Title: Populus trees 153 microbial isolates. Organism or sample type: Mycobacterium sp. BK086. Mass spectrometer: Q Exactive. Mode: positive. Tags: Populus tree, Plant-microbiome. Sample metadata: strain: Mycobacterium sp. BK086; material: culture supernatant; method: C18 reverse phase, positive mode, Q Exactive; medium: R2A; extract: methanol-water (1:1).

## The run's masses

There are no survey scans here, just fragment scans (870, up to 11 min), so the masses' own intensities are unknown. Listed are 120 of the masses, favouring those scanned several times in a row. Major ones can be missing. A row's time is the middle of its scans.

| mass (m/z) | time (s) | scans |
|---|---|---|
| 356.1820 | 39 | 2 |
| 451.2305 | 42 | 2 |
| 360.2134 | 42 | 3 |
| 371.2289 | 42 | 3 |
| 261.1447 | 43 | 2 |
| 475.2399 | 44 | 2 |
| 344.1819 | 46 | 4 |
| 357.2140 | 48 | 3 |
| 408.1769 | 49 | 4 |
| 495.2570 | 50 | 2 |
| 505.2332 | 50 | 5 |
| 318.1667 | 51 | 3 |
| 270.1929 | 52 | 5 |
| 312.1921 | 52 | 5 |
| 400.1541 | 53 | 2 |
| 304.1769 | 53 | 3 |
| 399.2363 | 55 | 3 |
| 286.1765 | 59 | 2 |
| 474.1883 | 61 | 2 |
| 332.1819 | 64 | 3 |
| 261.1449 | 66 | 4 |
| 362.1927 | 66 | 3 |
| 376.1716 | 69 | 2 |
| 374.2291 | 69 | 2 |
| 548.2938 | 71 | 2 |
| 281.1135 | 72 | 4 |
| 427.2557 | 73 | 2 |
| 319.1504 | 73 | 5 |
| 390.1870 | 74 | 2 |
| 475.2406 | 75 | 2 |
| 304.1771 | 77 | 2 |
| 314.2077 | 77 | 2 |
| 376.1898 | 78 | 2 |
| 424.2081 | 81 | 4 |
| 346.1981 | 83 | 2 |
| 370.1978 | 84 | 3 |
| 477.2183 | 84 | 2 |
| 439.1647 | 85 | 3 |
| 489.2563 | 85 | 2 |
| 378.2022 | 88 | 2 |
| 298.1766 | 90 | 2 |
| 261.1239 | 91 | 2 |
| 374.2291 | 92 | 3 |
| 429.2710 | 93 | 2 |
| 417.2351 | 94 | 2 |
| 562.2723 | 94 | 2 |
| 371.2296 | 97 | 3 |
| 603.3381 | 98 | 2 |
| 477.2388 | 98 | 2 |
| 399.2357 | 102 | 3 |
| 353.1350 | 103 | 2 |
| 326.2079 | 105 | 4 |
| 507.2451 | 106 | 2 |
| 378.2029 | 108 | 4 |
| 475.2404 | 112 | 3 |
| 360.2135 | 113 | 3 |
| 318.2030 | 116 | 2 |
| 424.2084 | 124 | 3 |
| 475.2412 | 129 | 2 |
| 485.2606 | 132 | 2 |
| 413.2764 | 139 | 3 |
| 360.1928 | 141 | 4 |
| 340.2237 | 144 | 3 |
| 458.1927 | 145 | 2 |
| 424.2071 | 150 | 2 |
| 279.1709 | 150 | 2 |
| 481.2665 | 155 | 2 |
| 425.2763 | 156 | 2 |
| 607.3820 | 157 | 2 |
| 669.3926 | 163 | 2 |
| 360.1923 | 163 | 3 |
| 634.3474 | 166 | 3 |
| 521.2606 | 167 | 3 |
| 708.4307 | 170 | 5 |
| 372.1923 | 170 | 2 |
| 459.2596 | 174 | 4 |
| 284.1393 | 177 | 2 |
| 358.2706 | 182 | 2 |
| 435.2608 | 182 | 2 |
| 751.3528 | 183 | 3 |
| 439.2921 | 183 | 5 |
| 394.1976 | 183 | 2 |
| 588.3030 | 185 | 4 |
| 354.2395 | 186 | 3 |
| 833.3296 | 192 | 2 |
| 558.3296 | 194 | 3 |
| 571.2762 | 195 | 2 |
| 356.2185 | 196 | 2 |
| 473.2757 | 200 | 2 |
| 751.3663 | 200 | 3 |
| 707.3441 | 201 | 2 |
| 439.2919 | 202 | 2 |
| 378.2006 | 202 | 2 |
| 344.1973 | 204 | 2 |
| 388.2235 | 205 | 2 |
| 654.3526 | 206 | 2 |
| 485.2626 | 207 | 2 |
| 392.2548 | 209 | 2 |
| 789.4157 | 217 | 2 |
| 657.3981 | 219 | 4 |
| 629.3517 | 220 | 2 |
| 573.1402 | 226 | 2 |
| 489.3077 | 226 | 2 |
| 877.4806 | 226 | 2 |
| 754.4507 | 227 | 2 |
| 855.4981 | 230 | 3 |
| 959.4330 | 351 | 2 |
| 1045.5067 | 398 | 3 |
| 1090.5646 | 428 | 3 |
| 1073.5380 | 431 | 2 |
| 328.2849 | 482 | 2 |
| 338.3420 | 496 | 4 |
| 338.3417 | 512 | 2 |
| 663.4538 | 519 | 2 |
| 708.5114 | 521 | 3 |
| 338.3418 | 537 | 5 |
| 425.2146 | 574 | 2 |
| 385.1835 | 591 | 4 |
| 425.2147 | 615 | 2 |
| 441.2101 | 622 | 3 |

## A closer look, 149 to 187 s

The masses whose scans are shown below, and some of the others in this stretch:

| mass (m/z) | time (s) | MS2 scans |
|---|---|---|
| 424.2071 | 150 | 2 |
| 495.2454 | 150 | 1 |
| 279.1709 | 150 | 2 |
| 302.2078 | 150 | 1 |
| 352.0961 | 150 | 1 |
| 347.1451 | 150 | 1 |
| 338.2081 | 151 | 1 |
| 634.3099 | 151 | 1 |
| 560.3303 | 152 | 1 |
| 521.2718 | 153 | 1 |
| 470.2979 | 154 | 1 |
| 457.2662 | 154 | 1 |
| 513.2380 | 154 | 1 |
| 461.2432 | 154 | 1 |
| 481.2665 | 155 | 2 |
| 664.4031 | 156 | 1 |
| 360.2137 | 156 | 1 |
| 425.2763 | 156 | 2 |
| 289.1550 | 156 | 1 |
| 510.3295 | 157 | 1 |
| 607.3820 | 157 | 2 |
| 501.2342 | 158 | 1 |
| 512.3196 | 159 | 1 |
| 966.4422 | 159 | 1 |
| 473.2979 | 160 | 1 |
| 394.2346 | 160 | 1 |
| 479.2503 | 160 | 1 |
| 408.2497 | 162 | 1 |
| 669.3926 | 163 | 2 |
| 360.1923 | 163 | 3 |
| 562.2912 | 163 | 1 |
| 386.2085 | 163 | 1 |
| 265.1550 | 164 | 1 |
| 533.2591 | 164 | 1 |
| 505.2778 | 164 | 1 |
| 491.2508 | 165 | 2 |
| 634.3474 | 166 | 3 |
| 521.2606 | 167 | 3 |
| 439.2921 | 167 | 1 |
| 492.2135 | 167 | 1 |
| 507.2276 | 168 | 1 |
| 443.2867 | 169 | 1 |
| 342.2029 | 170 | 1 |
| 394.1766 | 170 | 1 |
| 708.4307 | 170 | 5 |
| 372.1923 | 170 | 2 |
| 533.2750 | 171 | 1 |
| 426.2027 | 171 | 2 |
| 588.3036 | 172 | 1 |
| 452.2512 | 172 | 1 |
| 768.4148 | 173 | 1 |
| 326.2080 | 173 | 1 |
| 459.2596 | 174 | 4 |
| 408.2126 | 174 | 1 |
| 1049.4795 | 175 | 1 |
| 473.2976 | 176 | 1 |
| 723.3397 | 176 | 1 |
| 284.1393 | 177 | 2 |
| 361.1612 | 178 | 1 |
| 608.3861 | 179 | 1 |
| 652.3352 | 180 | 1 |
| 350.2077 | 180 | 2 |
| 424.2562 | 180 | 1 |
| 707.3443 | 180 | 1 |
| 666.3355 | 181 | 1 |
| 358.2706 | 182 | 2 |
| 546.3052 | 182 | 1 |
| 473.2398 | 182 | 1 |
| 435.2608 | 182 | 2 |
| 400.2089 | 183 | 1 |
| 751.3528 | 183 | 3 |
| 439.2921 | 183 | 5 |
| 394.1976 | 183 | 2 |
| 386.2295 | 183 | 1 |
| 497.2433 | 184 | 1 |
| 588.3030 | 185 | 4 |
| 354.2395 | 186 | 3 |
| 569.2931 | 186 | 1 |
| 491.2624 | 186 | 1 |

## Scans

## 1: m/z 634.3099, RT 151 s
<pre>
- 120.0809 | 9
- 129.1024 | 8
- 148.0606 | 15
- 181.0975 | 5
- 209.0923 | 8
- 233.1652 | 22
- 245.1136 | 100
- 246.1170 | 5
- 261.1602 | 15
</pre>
Ion C30H44N5O10+, likely [M+H]+ of C30H43N5O10; structure open.
Fragment ions:
m/z 148.0606 C5H10NO4+
m/z 181.0975 C9H13N2O2+
m/z 209.0923 C10H13N2O3+
m/z 233.1652 C14H21N2O+
m/z 245.1136 C10H17N2O5+
m/z 261.1602 C15H21N2O2+

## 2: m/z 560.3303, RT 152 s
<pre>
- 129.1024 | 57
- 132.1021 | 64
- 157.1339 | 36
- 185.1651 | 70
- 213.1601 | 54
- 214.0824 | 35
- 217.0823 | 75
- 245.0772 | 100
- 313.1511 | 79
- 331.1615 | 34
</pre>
Best ion formula, uncertain: C25H46N5O9+. This spectrum alone may not be enough to confirm it.
Fragment ions:
m/z 132.1021 C6H14NO2+
m/z 157.1339 C8H17N2O+
m/z 185.1651 C10H21N2O+
m/z 213.1601 C11H21N2O2+
m/z 214.0824 C8H12N3O4+
m/z 217.0823 C8H13N2O5+
m/z 245.0772 C9H13N2O6+
m/z 313.1511 C13H21N4O5+
m/z 331.1615 C13H23N4O6+

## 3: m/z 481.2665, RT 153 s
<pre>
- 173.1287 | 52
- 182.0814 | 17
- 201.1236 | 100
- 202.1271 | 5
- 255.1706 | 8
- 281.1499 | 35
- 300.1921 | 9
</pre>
Ion C23H37N4O7+, likely [M+H]+ of C23H36N4O7; structure open. Class: Polypeptides.
Chance of each structure for C23H36N4O7 [M+H]+:
CCC(C)C(NC(=O)C(N)CO)C(=O)NC(C(=O)NC(Cc1ccc(O)cc1)C(=O)O)C(C)C (in silico) 0.06
CC(C)CC(NC(=O)C(N)CO)C(=O)NC(C(=O)NC(Cc1ccc(O)cc1)C(=O)O)C(C)C (in silico) 0.04
not listed 0.90
Fragment ions:
m/z 173.1287 C8H17N2O2+
m/z 182.0814 C9H12NO3+
m/z 201.1236 C9H17N2O3+
m/z 255.1706 C13H23N2O3+
m/z 281.1499 C14H21N2O4+
m/z 300.1921 C14H26N3O4+

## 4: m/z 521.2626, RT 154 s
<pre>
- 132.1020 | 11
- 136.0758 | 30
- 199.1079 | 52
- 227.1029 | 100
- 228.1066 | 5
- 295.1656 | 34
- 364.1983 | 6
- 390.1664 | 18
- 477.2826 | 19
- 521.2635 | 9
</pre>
Ion C25H37N4O8+, likely [M+H]+ of C25H36N4O8; structure open.
Fragment ions:
m/z 132.1020 C6H14NO2+
m/z 136.0758 C8H10NO+
m/z 199.1079 C9H15N2O3+
m/z 227.1029 C10H15N2O4+
m/z 295.1656 C15H23N2O4+
m/z 364.1983 C16H30NO8+
m/z 390.1664 C19H24N3O6+
m/z 521.2635 C25H37N4O8+ (precursor)

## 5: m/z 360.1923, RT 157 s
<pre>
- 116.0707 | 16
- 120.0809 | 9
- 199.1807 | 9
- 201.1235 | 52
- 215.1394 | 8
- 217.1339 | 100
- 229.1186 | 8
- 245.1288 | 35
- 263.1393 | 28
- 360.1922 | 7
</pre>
Composition C19H26N3O4+; not identified further. Class: Polypeptides. Possibly formed in the source.
Fragment ions:
m/z 116.0707 C5H10NO2+
m/z 201.1235 C9H17N2O3+
m/z 215.1394 C10H19N2O3+
m/z 217.1339 C13H17N2O+
m/z 229.1186 C10H17N2O4+
m/z 245.1288 C14H17N2O2+
m/z 263.1393 C14H19N2O3+ (loss of C5H7NO)
m/z 360.1922 C19H26N3O4+ (precursor)

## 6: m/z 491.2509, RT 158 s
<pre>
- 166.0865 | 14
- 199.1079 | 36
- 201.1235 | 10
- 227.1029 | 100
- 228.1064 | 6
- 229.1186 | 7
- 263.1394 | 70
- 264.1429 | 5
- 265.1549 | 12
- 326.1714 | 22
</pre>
Ion C24H35N4O7+, likely [M+H]+ of C24H34N4O7; structure open.
Chance of each structure for C24H34N4O7 [M+H]+:
CC(C)C(NC(=O)C(CCC(=O)O)NC(=O)C1CCCN1)C(=O)NC(Cc1ccccc1)C(=O)O (in silico) 0.13
not listed 0.87
Fragment ions:
m/z 166.0865 C9H12NO2+
m/z 199.1079 C9H15N2O3+
m/z 201.1235 C9H17N2O3+
m/z 227.1029 C10H15N2O4+
m/z 229.1186 C10H17N2O4+
m/z 263.1394 C14H19N2O3+
m/z 265.1549 C14H21N2O3+
m/z 326.1714 C15H24N3O5+

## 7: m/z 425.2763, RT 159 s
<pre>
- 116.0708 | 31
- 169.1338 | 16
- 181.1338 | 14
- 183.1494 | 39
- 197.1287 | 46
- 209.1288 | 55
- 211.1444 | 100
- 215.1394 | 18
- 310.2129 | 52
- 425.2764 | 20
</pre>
Ion C21H37N4O5+, likely [M+H]+ of C21H36N4O5; structure open.
Fragment ions:
m/z 116.0708 C5H10NO2+
m/z 169.1338 C9H17N2O+
m/z 181.1338 C10H17N2O+
m/z 183.1494 C10H19N2O+
m/z 197.1287 C10H17N2O2+
m/z 209.1288 C11H17N2O2+
m/z 211.1444 C11H19N2O2+
m/z 215.1394 C10H19N2O3+
m/z 310.2129 C16H28N3O3+
m/z 425.2764 C21H37N4O5+ (precursor)

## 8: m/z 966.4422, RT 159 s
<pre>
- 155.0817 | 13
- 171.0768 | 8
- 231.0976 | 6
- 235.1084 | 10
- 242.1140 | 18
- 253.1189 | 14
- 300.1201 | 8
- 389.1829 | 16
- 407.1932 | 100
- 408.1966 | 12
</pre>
By mass alone: 171.0768 C7H11N2O3+, 155.0817 C7H11N2O2+.

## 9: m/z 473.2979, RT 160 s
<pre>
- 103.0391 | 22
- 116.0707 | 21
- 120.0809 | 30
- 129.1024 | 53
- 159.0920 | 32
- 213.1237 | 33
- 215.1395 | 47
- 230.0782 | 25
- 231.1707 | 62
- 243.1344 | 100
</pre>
Ion C22H41N4O7+, likely [M+H]+ of C22H40N4O7; structure open.
Fragment ions:
m/z 103.0391 C4H7O3+
m/z 116.0707 C5H10NO2+
m/z 159.0920 C10H11N2+
m/z 213.1237 C10H17N2O3+
m/z 215.1395 C10H19N2O3+
m/z 230.0782 C8H12N3O5+
m/z 231.1707 C11H23N2O3+
m/z 243.1344 C11H19N2O4+

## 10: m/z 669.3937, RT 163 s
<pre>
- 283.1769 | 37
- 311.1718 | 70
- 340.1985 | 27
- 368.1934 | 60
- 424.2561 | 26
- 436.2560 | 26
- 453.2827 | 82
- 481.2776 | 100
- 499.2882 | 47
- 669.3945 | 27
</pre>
Ion C30H53N8O9+, likely [M+H]+ of C30H52N8O9; structure open.
Fragment ions:
m/z 283.1769 C13H23N4O3+
m/z 340.1985 C15H26N5O4+
m/z 368.1934 C16H26N5O5+
m/z 481.2776 C22H37N6O6+
m/z 499.2882 C22H39N6O7+
m/z 669.3945 C30H53N8O9+ (precursor)

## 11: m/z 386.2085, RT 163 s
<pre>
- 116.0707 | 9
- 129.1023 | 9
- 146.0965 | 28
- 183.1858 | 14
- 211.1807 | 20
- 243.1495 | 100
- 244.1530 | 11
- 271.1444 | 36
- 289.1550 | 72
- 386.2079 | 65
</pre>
By mass alone: 146.0965 C10H12N+, 116.0707 C5H10NO2+.

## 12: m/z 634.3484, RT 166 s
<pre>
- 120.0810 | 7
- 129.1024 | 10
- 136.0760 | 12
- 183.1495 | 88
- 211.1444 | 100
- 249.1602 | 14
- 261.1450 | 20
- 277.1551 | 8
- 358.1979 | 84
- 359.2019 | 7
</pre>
Ion C31H48N5O9+, likely [M+H]+ of C31H47N5O9; structure open.
Fragment ions:
m/z 136.0760 C8H10NO+
m/z 183.1495 C10H19N2O+
m/z 211.1444 C11H19N2O2+
m/z 249.1602 C14H21N2O2+
m/z 261.1450 C11H21N2O5+
m/z 277.1551 C15H21N2O3+
m/z 358.1979 C16H28N3O6+

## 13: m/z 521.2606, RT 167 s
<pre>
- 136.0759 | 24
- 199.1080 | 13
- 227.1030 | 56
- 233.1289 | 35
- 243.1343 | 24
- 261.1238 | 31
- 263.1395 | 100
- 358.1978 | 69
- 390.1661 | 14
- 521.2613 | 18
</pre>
Ion C25H37N4O8+, likely [M+H]+ of C25H36N4O8; structure open.
Fragment ions:
m/z 136.0759 C8H10NO+
m/z 199.1080 C9H15N2O3+
m/z 227.1030 C10H15N2O4+
m/z 233.1289 C13H17N2O2+
m/z 243.1343 C11H19N2O4+
m/z 261.1238 C14H17N2O3+
m/z 263.1395 C14H19N2O3+
m/z 358.1978 C16H28N3O6+
m/z 390.1661 C19H24N3O6+
m/z 521.2613 C25H37N4O8+ (precursor)

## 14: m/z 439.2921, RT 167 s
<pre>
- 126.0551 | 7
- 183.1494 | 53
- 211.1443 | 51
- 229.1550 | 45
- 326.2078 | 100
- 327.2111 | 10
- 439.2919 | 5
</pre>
Ion C22H39N4O5+, likely [M+H]+ of C22H38N4O5; structure open.
Chance of each structure for C22H38N4O5 [M+H]+:
CC(C)CC(N)C(=O)N1CCCC1C(=O)N1CCCC1C(=O)NC(CC(C)C)C(=O)O 0.09
CCC(C)C(N)C(=O)N1CCCC1C(=O)N1CCCC1C(=O)NC(CC(C)C)C(=O)O (in silico) 0.07
CCC(C)C(NC(=O)C1CCCN1C(=O)C1CCCN1C(=O)C(N)CC(C)C)C(=O)O (in silico) 0.04
CCC(C)C(N)C(=O)N1CCCC1C(=O)N1CCCC1C(=O)NC(C(=O)O)C(C)CC (in silico) 0.04
not listed 0.76
Fragment ions:
m/z 126.0551 C6H8NO2+
m/z 183.1494 C10H19N2O+
m/z 211.1443 C11H19N2O2+
m/z 229.1550 C11H21N2O3+
m/z 326.2078 C16H28N3O4+
m/z 439.2919 C22H39N4O5+ (precursor)

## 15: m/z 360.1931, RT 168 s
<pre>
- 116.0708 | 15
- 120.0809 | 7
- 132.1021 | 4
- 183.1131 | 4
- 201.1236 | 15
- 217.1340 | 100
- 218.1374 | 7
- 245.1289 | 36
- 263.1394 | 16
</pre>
Ion C19H26N3O4+, likely [M+H]+ of C19H25N3O4; structure open.
Chance of each structure for C19H25N3O4 [M+H]+:
Pro-Phe-Pro, O=C(NC(Cc1ccccc1)C(=O)N1CCCC1C(=O)O)C1CCCN1 0.46
Phe-Pro-Pro, NC(Cc1ccccc1)C(=O)N1CCCC1C(=O)N1CCCC1C(=O)O 0.19
not listed 0.35
Fragment ions:
m/z 116.0708 C5H10NO2+
m/z 132.1021 C6H14NO2+
m/z 183.1131 C9H15N2O2+
m/z 201.1236 C9H17N2O3+
m/z 217.1340 C13H17N2O+
m/z 245.1289 C14H17N2O2+
m/z 263.1394 C14H19N2O3+ (loss of C5H7NO)

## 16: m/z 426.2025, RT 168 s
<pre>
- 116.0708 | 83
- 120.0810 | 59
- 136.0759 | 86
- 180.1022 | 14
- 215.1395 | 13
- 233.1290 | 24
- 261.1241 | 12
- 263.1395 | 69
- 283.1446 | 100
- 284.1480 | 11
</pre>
Formula only (level 4): C23H27N3O5, [M+H]+.
Fragment ions:
m/z 116.0708 C5H10NO2+
m/z 136.0759 C8H10NO+
m/z 180.1022 C10H14NO2+
m/z 215.1395 C10H19N2O3+
m/z 233.1290 C13H17N2O2+
m/z 261.1241 C14H17N2O3+
m/z 263.1395 C14H19N2O3+
m/z 283.1446 C17H19N2O2+

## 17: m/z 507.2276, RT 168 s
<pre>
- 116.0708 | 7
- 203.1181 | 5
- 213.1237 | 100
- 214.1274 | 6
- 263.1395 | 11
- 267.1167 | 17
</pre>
Ion C24H35N4O6S+, likely [M+H]+ of C24H34N4O6S; structure open.
Fragment ions:
m/z 116.0708 C5H10NO2+
m/z 203.1181 C12H15N2O+
m/z 213.1237 C10H17N2O3+
m/z 263.1395 C14H19N2O3+

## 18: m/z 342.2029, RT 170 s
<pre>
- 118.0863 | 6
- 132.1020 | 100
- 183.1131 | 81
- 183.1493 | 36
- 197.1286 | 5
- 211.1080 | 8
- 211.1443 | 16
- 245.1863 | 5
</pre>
Ion C16H28N3O5+, likely [M+H]+ of C16H27N3O5; structure open.
Fragment ions:
m/z 118.0863 C5H12NO2+
m/z 132.1020 C6H14NO2+
m/z 183.1131 C9H15N2O2+
m/z 183.1493 C10H19N2O+
m/z 197.1286 C10H17N2O2+
m/z 211.1080 C10H15N2O3+
m/z 211.1443 C11H19N2O2+
m/z 245.1863 C12H25N2O3+ (loss of C4H3NO2)

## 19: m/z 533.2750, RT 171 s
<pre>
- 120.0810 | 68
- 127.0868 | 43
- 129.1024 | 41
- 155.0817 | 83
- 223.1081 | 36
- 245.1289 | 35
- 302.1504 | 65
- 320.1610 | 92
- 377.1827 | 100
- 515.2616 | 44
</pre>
Ion C25H37N6O7+, likely [M+H]+ of C25H36N6O7; structure open. Class: Polypeptides.
Fragment ions:
m/z 127.0868 C6H11N2O+
m/z 155.0817 C7H11N2O2+
m/z 223.1081 C11H15N2O3+
m/z 245.1289 C14H17N2O2+
m/z 302.1504 C16H20N3O3+
m/z 320.1610 C16H22N3O4+
m/z 377.1827 C18H25N4O5+
m/z 515.2616 C25H35N6O6+ (loss of H2O)

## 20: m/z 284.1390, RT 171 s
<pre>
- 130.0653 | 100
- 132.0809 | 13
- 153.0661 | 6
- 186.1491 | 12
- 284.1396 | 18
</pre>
Putatively cyclo(L-Trp-L-Pro) (C16H17N3O2, [M+H]+): O=C1NC(Cc2c[nH]c3ccccc23)C(=O)N2CCCC12 Stereochemistry is not determined.
Fragment ions:
m/z 130.0653 C9H8N+ indolylmethyl (quinolinium)
m/z 132.0809 C9H10N+ (*Cc1c[nH]c2ccccc12)
m/z 153.0661 C7H9N2O2+ (*C1NC(=O)C2CCCN2C1=O)
m/z 284.1396 C16H18N3O2+ (precursor)

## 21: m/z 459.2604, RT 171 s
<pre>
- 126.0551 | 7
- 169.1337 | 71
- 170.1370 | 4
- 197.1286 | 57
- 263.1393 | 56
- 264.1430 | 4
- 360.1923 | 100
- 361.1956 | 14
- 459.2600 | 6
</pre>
Ion C24H35N4O5+, likely [M+H]+ of C24H34N4O5; structure open.
Chance of each structure for C24H34N4O5 [M+H]+:
CC(C)C(N)C(=O)N1CCCC1C(=O)N1CCCC1C(=O)NC(Cc1ccccc1)C(=O)O (in silico) 0.23
not listed 0.77
Fragment ions:
m/z 126.0551 C6H8NO2+
m/z 169.1337 C9H17N2O+
m/z 197.1286 C10H17N2O2+
m/z 263.1393 C14H19N2O3+
m/z 360.1923 C19H26N3O4+ (loss of C5H9NO)
m/z 459.2600 C24H35N4O5+ (precursor)

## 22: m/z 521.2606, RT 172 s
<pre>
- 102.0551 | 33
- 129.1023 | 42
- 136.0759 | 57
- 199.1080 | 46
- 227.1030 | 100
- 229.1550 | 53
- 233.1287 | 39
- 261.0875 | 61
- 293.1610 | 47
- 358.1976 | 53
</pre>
Ion C25H37N4O8+, likely [M+H]+ of C25H36N4O8; structure open.
Fragment ions:
m/z 102.0551 C4H8NO2+
m/z 136.0759 C8H10NO+
m/z 199.1080 C9H15N2O3+
m/z 227.1030 C10H15N2O4+
m/z 229.1550 C11H21N2O3+
m/z 233.1287 C13H17N2O2+
m/z 261.0875 C13H13N2O4+
m/z 293.1610 C14H21N4O3+
m/z 358.1976 C16H28N3O6+

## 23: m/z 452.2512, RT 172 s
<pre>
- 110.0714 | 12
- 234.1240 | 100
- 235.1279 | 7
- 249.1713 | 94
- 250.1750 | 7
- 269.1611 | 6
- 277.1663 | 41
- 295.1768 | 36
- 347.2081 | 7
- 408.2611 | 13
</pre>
Best ion formula, uncertain: C21H34N5O6+.
Fragment ions:
m/z 110.0714 C5H8N3+
m/z 234.1240 C12H16N3O2+
m/z 249.1713 C13H21N4O+
m/z 269.1611 C12H21N4O3+
m/z 277.1663 C14H21N4O2+
m/z 295.1768 C14H23N4O3+
m/z 347.2081 C18H27N4O3+
m/z 408.2611 C20H34N5O4+ (loss of CO2)

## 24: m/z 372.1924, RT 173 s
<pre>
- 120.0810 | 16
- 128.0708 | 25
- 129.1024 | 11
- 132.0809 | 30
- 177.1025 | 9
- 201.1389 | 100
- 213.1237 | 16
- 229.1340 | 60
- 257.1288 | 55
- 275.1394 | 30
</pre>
Ion C20H26N3O4+, likely [M+H]+ of C20H25N3O4; structure open.
Fragment ions:
m/z 128.0708 C6H10NO2+
m/z 132.0809 C9H10N+
m/z 177.1025 C10H13N2O+
m/z 201.1389 C13H17N2+
m/z 213.1237 C10H17N2O3+
m/z 229.1340 C14H17N2O+
m/z 257.1288 C15H17N2O2+
m/z 275.1394 C15H19N2O3+ (loss of C5H7NO)

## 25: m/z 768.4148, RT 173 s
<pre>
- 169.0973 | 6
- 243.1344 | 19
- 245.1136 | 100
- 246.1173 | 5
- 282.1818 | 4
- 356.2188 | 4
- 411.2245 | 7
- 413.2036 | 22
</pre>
Best ion formula, uncertain: C35H58N7O12+.
Fragment ions:
m/z 169.0973 C8H13N2O2+
m/z 243.1344 C11H19N2O4+
m/z 245.1136 C10H17N2O5+
m/z 282.1818 C14H24N3O3+

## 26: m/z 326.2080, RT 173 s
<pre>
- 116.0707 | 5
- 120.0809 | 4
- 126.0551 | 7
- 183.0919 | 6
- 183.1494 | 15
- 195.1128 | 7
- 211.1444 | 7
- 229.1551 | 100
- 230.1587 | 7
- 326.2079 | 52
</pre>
Ion C16H28N3O4+, likely [M+H]+ of C16H27N3O4; structure open.
Chance of each structure for C16H27N3O4 [M+H]+:
Pro-Ile-Pro, CCC(C)C(NC(=O)C1CCCN1)C(=O)N1CCCC1C(=O)O 0.20
Pro-Pro-Ile, CCC(C)C(NC(=O)C1CCCN1C(=O)C1CCCN1)C(=O)O 0.11
Pro-Leu-Pro, CC(C)CC(NC(=O)C1CCCN1)C(=O)N1CCCC1C(=O)O 0.08
Pro-Pro-Leu, CC(C)CC(NC(=O)C1CCCN1C(=O)C1CCCN1)C(=O)O 0.05
not listed 0.56
Fragment ions:
m/z 116.0707 C5H10NO2+
m/z 126.0551 C6H8NO2+
m/z 183.1494 C10H19N2O+
m/z 195.1128 C10H15N2O2+
m/z 211.1444 C11H19N2O2+
m/z 229.1551 C11H21N2O3+ (loss of C5H7NO)
m/z 326.2079 C16H28N3O4+ (precursor)

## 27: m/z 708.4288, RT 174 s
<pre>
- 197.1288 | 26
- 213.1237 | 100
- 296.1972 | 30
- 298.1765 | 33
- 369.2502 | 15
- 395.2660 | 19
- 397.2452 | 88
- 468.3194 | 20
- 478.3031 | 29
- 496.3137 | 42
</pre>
Likely CC(C)C(NC(=O)C(NC(=O)C1CCCN1C(=O)C(N)C(C)O)C(C)C)C(=O)NC(C(=O)N1CCCC1C(=O)N1CCCC1C(=O)O)C(C)C or a close isomer (C34H57N7O9, [M+H]+).
Fragment ions:
m/z 197.1288 C10H17N2O2+
m/z 213.1237 C10H17N2O3+
m/z 296.1972 C15H26N3O3+
m/z 298.1765 C14H24N3O4+
m/z 369.2502 C18H33N4O4+
m/z 395.2660 C20H35N4O4+
m/z 397.2452 C19H33N4O5+
m/z 468.3194 C23H42N5O5+
m/z 496.3137 C24H42N5O6+

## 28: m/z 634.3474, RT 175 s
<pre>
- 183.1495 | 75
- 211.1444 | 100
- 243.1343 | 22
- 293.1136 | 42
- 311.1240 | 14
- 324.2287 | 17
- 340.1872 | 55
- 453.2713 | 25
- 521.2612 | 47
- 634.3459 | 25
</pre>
Ion C31H48N5O9+, likely [M+H]+ of C31H47N5O9; structure open.
Fragment ions:
m/z 183.1495 C10H19N2O+
m/z 211.1444 C11H19N2O2+
m/z 243.1343 C11H19N2O4+
m/z 293.1136 C14H17N2O5+
m/z 311.1240 C14H19N2O6+
m/z 324.2287 C17H30N3O3+
m/z 340.1872 C16H26N3O5+
m/z 453.2713 C22H37N4O6+
m/z 521.2612 C25H37N4O8+
m/z 634.3459 C31H48N5O9+ (precursor)

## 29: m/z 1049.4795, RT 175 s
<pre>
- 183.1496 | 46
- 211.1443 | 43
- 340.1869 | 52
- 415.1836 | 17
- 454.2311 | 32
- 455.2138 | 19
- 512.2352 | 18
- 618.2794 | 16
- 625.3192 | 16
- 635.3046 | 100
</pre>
Unknown.

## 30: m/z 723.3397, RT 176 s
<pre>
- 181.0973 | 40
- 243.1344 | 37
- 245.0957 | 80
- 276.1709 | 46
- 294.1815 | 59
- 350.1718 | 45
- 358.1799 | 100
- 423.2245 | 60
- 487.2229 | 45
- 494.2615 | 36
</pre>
Ion C33H51N6O10S+, likely [M+H]+ of C33H50N6O10S; structure open.
Fragment ions:
m/z 181.0973 C9H13N2O2+
m/z 243.1344 C11H19N2O4+
m/z 276.1709 C15H22N3O2+
m/z 294.1815 C15H24N3O3+
m/z 350.1718 C17H24N3O5+
m/z 487.2229 C21H35N4O7S+

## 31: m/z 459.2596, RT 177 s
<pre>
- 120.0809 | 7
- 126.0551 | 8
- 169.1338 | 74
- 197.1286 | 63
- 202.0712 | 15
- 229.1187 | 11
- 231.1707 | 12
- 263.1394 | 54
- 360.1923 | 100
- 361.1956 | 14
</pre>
Ion C24H35N4O5+, likely [M+H]+ of C24H34N4O5; structure open.
Chance of each structure for C24H34N4O5 [M+H]+:
CC(C)C(N)C(=O)N1CCCC1C(=O)N1CCCC1C(=O)NC(Cc1ccccc1)C(=O)O (in silico) 0.23
not listed 0.77
Fragment ions:
m/z 126.0551 C6H8NO2+
m/z 169.1338 C9H17N2O+
m/z 197.1286 C10H17N2O2+
m/z 202.0712 C8H12NO5+
m/z 229.1187 C10H17N2O4+
m/z 231.1707 C11H23N2O3+
m/z 263.1394 C14H19N2O3+
m/z 360.1923 C19H26N3O4+ (loss of C5H9NO)

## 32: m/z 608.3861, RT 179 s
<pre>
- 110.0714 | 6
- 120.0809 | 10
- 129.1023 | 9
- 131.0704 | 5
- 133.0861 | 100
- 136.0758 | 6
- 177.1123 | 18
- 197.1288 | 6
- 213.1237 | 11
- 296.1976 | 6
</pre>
[M+NH4]+ of C26H54O14, probably HO-PEG13-OH, OCCOCCOCCOCCOCCOCCOCCOCCOCCOCCOCCOCCOCCO.
Chance of each structure for C26H54O14 [M+NH4]+:
HO-PEG13-OH, OCCOCCOCCOCCOCCOCCOCCOCCOCCOCCOCCOCCOCCO 0.85
not listed 0.15
Fragment ions:
m/z 131.0704 C6H11O3+
m/z 133.0861 C6H13O3+ (*CCOCCOCCO)
m/z 177.1123 C8H17O4+ (*CCOCCOCCOCCO)

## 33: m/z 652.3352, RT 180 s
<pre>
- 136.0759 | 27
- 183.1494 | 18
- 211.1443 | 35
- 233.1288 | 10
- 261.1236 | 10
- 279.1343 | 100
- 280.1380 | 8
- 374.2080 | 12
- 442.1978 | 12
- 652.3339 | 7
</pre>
[M+H]+ of C34H45N5O8; a weak lead is CC(C)CC(N)C(=O)N1CCCC1C(=O)NC(Cc1ccc(O)cc1)C(=O)N1CCCC1C(=O)NC(Cc1ccc(O)cc1)C(=O)O or something close to it.
Chance of each structure for C34H45N5O8 [M+H]+:
CC(C)CC(N)C(=O)N1CCCC1C(=O)NC(Cc1ccc(O)cc1)C(=O)N1CCCC1C(=O)NC(Cc1ccc(O)cc1)C(=O)O 0.24
CCC(C)C(N)C(=O)N1CCCC1C(=O)NC(Cc1ccc(O)cc1)C(=O)N1CCCC1C(=O)NC(Cc1ccc(O)cc1)C(=O)O (in silico) 0.04
not listed 0.72
Fragment ions:
m/z 136.0759 C8H10NO+
m/z 183.1494 C10H19N2O+
m/z 211.1443 C11H19N2O2+
m/z 233.1288 C13H17N2O2+
m/z 261.1236 C14H17N2O3+
m/z 279.1343 C14H19N2O4+
m/z 374.2080 C20H28N3O4+
m/z 442.1978 C23H28N3O6+
m/z 652.3339 C34H46N5O8+ (precursor)

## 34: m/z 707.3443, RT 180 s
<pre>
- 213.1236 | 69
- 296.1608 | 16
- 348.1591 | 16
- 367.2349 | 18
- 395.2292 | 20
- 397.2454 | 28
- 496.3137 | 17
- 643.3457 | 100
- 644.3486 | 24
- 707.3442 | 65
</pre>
Best ion formula, uncertain: C32H52N4NaO12+. This scan alone may not settle the call.
Fragment ions:
m/z 213.1236 C10H17N2O3+
m/z 296.1608 C14H22N3O4+
m/z 348.1591 C22H22NO3+
m/z 643.3457 C31H51N2O12+ (loss of CHN2Na)
m/z 707.3442 C32H52N4NaO12+ (precursor)

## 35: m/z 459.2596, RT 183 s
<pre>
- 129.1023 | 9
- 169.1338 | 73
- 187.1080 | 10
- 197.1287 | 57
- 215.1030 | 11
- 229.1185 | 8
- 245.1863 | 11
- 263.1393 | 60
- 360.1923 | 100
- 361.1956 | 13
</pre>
Ion C24H35N4O5+, likely [M+H]+ of C24H34N4O5; structure open.
Chance of each structure for C24H34N4O5 [M+H]+:
CC(C)C(N)C(=O)N1CCCC1C(=O)N1CCCC1C(=O)NC(Cc1ccccc1)C(=O)O (in silico) 0.23
not listed 0.77
Fragment ions:
m/z 169.1338 C9H17N2O+
m/z 187.1080 C8H15N2O3+
m/z 197.1287 C10H17N2O2+
m/z 215.1030 C9H15N2O4+
m/z 229.1185 C10H17N2O4+
m/z 245.1863 C12H25N2O3+
m/z 263.1393 C14H19N2O3+
m/z 360.1923 C19H26N3O4+ (loss of C5H9NO)

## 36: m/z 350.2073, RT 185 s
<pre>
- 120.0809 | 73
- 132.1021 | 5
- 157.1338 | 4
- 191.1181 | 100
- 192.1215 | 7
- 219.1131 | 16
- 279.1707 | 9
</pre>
[M+H]+ of C18H27N3O4; a weak lead is Ala-Phe-Leu, CC(C)CC(NC(=O)C(Cc1ccccc1)NC(=O)C(C)N)C(=O)O or something close to it.
Chance of each structure for C18H27N3O4 [M+H]+:
Ala-Phe-Leu, CC(C)CC(NC(=O)C(Cc1ccccc1)NC(=O)C(C)N)C(=O)O 0.11
Ala-Phe-Ile, CCC(C)C(NC(=O)C(Cc1ccccc1)NC(=O)C(C)N)C(=O)O 0.06
not listed 0.83
Fragment ions:
m/z 132.1021 C6H14NO2+
m/z 157.1338 C8H17N2O+
m/z 191.1181 C11H15N2O+
m/z 219.1131 C12H15N2O2+
m/z 279.1707 C15H23N2O3+ (loss of C3H5NO)

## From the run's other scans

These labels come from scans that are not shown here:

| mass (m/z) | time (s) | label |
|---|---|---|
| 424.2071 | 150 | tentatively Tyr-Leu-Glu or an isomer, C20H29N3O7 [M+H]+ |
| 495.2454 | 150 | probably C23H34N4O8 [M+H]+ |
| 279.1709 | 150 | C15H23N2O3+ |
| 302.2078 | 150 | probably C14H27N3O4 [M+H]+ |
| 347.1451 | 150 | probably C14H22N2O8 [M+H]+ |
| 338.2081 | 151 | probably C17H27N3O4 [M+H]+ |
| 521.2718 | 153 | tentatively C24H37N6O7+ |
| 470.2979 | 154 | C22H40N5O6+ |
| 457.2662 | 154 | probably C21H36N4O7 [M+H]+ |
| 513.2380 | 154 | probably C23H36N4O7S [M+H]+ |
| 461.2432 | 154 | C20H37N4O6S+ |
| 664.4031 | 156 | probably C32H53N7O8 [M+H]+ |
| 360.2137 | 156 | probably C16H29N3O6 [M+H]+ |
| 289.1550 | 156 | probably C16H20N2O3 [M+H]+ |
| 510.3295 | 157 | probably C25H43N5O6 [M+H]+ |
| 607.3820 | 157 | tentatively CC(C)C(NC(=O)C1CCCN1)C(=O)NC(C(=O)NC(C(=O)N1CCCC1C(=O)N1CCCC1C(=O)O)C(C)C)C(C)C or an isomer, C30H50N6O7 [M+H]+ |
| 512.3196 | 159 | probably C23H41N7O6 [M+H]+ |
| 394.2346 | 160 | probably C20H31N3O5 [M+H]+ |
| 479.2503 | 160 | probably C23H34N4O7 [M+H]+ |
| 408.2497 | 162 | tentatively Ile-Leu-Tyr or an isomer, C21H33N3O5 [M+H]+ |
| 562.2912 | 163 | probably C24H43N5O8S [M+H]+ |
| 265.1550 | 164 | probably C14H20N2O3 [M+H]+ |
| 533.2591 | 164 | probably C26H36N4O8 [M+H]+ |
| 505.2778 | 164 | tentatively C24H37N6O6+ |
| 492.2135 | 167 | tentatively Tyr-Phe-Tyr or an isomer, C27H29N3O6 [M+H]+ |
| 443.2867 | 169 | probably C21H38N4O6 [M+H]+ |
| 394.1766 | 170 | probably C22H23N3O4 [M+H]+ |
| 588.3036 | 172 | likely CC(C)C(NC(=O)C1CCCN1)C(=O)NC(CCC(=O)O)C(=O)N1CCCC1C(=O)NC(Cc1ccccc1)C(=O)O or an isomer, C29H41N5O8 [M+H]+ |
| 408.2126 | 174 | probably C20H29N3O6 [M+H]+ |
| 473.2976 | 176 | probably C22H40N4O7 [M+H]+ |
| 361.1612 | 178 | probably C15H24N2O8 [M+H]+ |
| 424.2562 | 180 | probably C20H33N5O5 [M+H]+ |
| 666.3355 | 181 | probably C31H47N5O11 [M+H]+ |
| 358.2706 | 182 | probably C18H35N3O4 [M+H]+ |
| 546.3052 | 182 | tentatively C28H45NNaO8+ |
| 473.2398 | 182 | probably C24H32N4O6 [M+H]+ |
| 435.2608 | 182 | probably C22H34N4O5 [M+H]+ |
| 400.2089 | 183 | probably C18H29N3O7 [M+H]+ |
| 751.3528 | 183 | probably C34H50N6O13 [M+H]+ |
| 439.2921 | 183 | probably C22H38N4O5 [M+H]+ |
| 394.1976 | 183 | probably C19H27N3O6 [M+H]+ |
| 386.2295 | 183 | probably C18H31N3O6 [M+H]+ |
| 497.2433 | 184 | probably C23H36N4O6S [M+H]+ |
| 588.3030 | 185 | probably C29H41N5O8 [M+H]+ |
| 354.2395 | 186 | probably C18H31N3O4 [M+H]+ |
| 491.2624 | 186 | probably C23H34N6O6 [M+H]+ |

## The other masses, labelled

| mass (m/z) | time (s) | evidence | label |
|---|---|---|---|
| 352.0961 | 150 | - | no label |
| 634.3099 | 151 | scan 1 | probably C30H43N5O10 [M+H]+ |
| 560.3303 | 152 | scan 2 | tentatively C25H46N5O9+ |
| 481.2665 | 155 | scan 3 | probably C23H36N4O7 [M+H]+ |
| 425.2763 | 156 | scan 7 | probably C21H36N4O5 [M+H]+ |
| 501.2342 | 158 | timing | probably [M+Na]+ of the molecule that gives 479.2503 (C23H34N4O7) |
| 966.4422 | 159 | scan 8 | no label |
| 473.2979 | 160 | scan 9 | probably C22H40N4O7 [M+H]+ |
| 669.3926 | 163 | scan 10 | probably C30H52N8O9 [M+H]+ |
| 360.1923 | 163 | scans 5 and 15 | probably C19H25N3O4 [M+H]+ |
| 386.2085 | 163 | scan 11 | no label |
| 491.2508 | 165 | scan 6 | probably C24H34N4O7 [M+H]+ |
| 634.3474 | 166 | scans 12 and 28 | probably C31H47N5O9 [M+H]+ |
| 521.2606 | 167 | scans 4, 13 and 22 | probably C25H36N4O8 [M+H]+ |
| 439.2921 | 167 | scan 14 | probably C22H38N4O5 [M+H]+ |
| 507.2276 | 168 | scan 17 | probably C24H34N4O6S [M+H]+ |
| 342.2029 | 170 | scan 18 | probably C16H27N3O5 [M+H]+ |
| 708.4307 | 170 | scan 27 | likely CC(C)C(NC(=O)C(NC(=O)C1CCCN1C(=O)C(N)C(C)O)C(C)C)C(=O)NC(C(=O)N1CCCC1C(=O)N1CCCC1C(=O)O)C(C)C or an isomer, C34H57N7O9 [M+H]+ |
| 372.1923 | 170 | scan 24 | probably C20H25N3O4 [M+H]+ |
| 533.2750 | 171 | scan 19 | probably C25H36N6O7 [M+H]+ |
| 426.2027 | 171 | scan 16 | probably C23H27N3O5 [M+H]+ |
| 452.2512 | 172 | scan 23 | tentatively C21H34N5O6+ |
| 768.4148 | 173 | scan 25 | tentatively C35H58N7O12+ |
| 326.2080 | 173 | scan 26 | probably C16H27N3O4 [M+H]+ |
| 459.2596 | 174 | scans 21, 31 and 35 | probably C24H34N4O5 [M+H]+ |
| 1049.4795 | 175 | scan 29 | no label |
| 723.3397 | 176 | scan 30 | probably C33H50N6O10S [M+H]+ |
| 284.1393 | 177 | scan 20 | putatively cyclo(L-Trp-L-Pro), C16H17N3O2 [M+H]+ |
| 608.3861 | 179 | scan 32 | likely HO-PEG13-OH, C26H54O14 [M+NH4]+, usually a lab contaminant |
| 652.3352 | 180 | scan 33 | tentatively CC(C)CC(N)C(=O)N1CCCC1C(=O)NC(Cc1ccc(O)cc1)C(=O)N1CCCC1C(=O)NC(Cc1ccc(O)cc1)C(=O)O or an isomer, C34H45N5O8 [M+H]+ |
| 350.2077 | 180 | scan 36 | tentatively Ala-Phe-Leu or an isomer, C18H27N3O4 [M+H]+ |
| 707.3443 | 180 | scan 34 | tentatively C32H52N4NaO12+ |
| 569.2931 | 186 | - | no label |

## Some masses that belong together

- At 160 s, 2 masses probably come from one molecule, C23H34N4O7: 479.2503 [M+H]+ and 501.2342 [M+Na]+.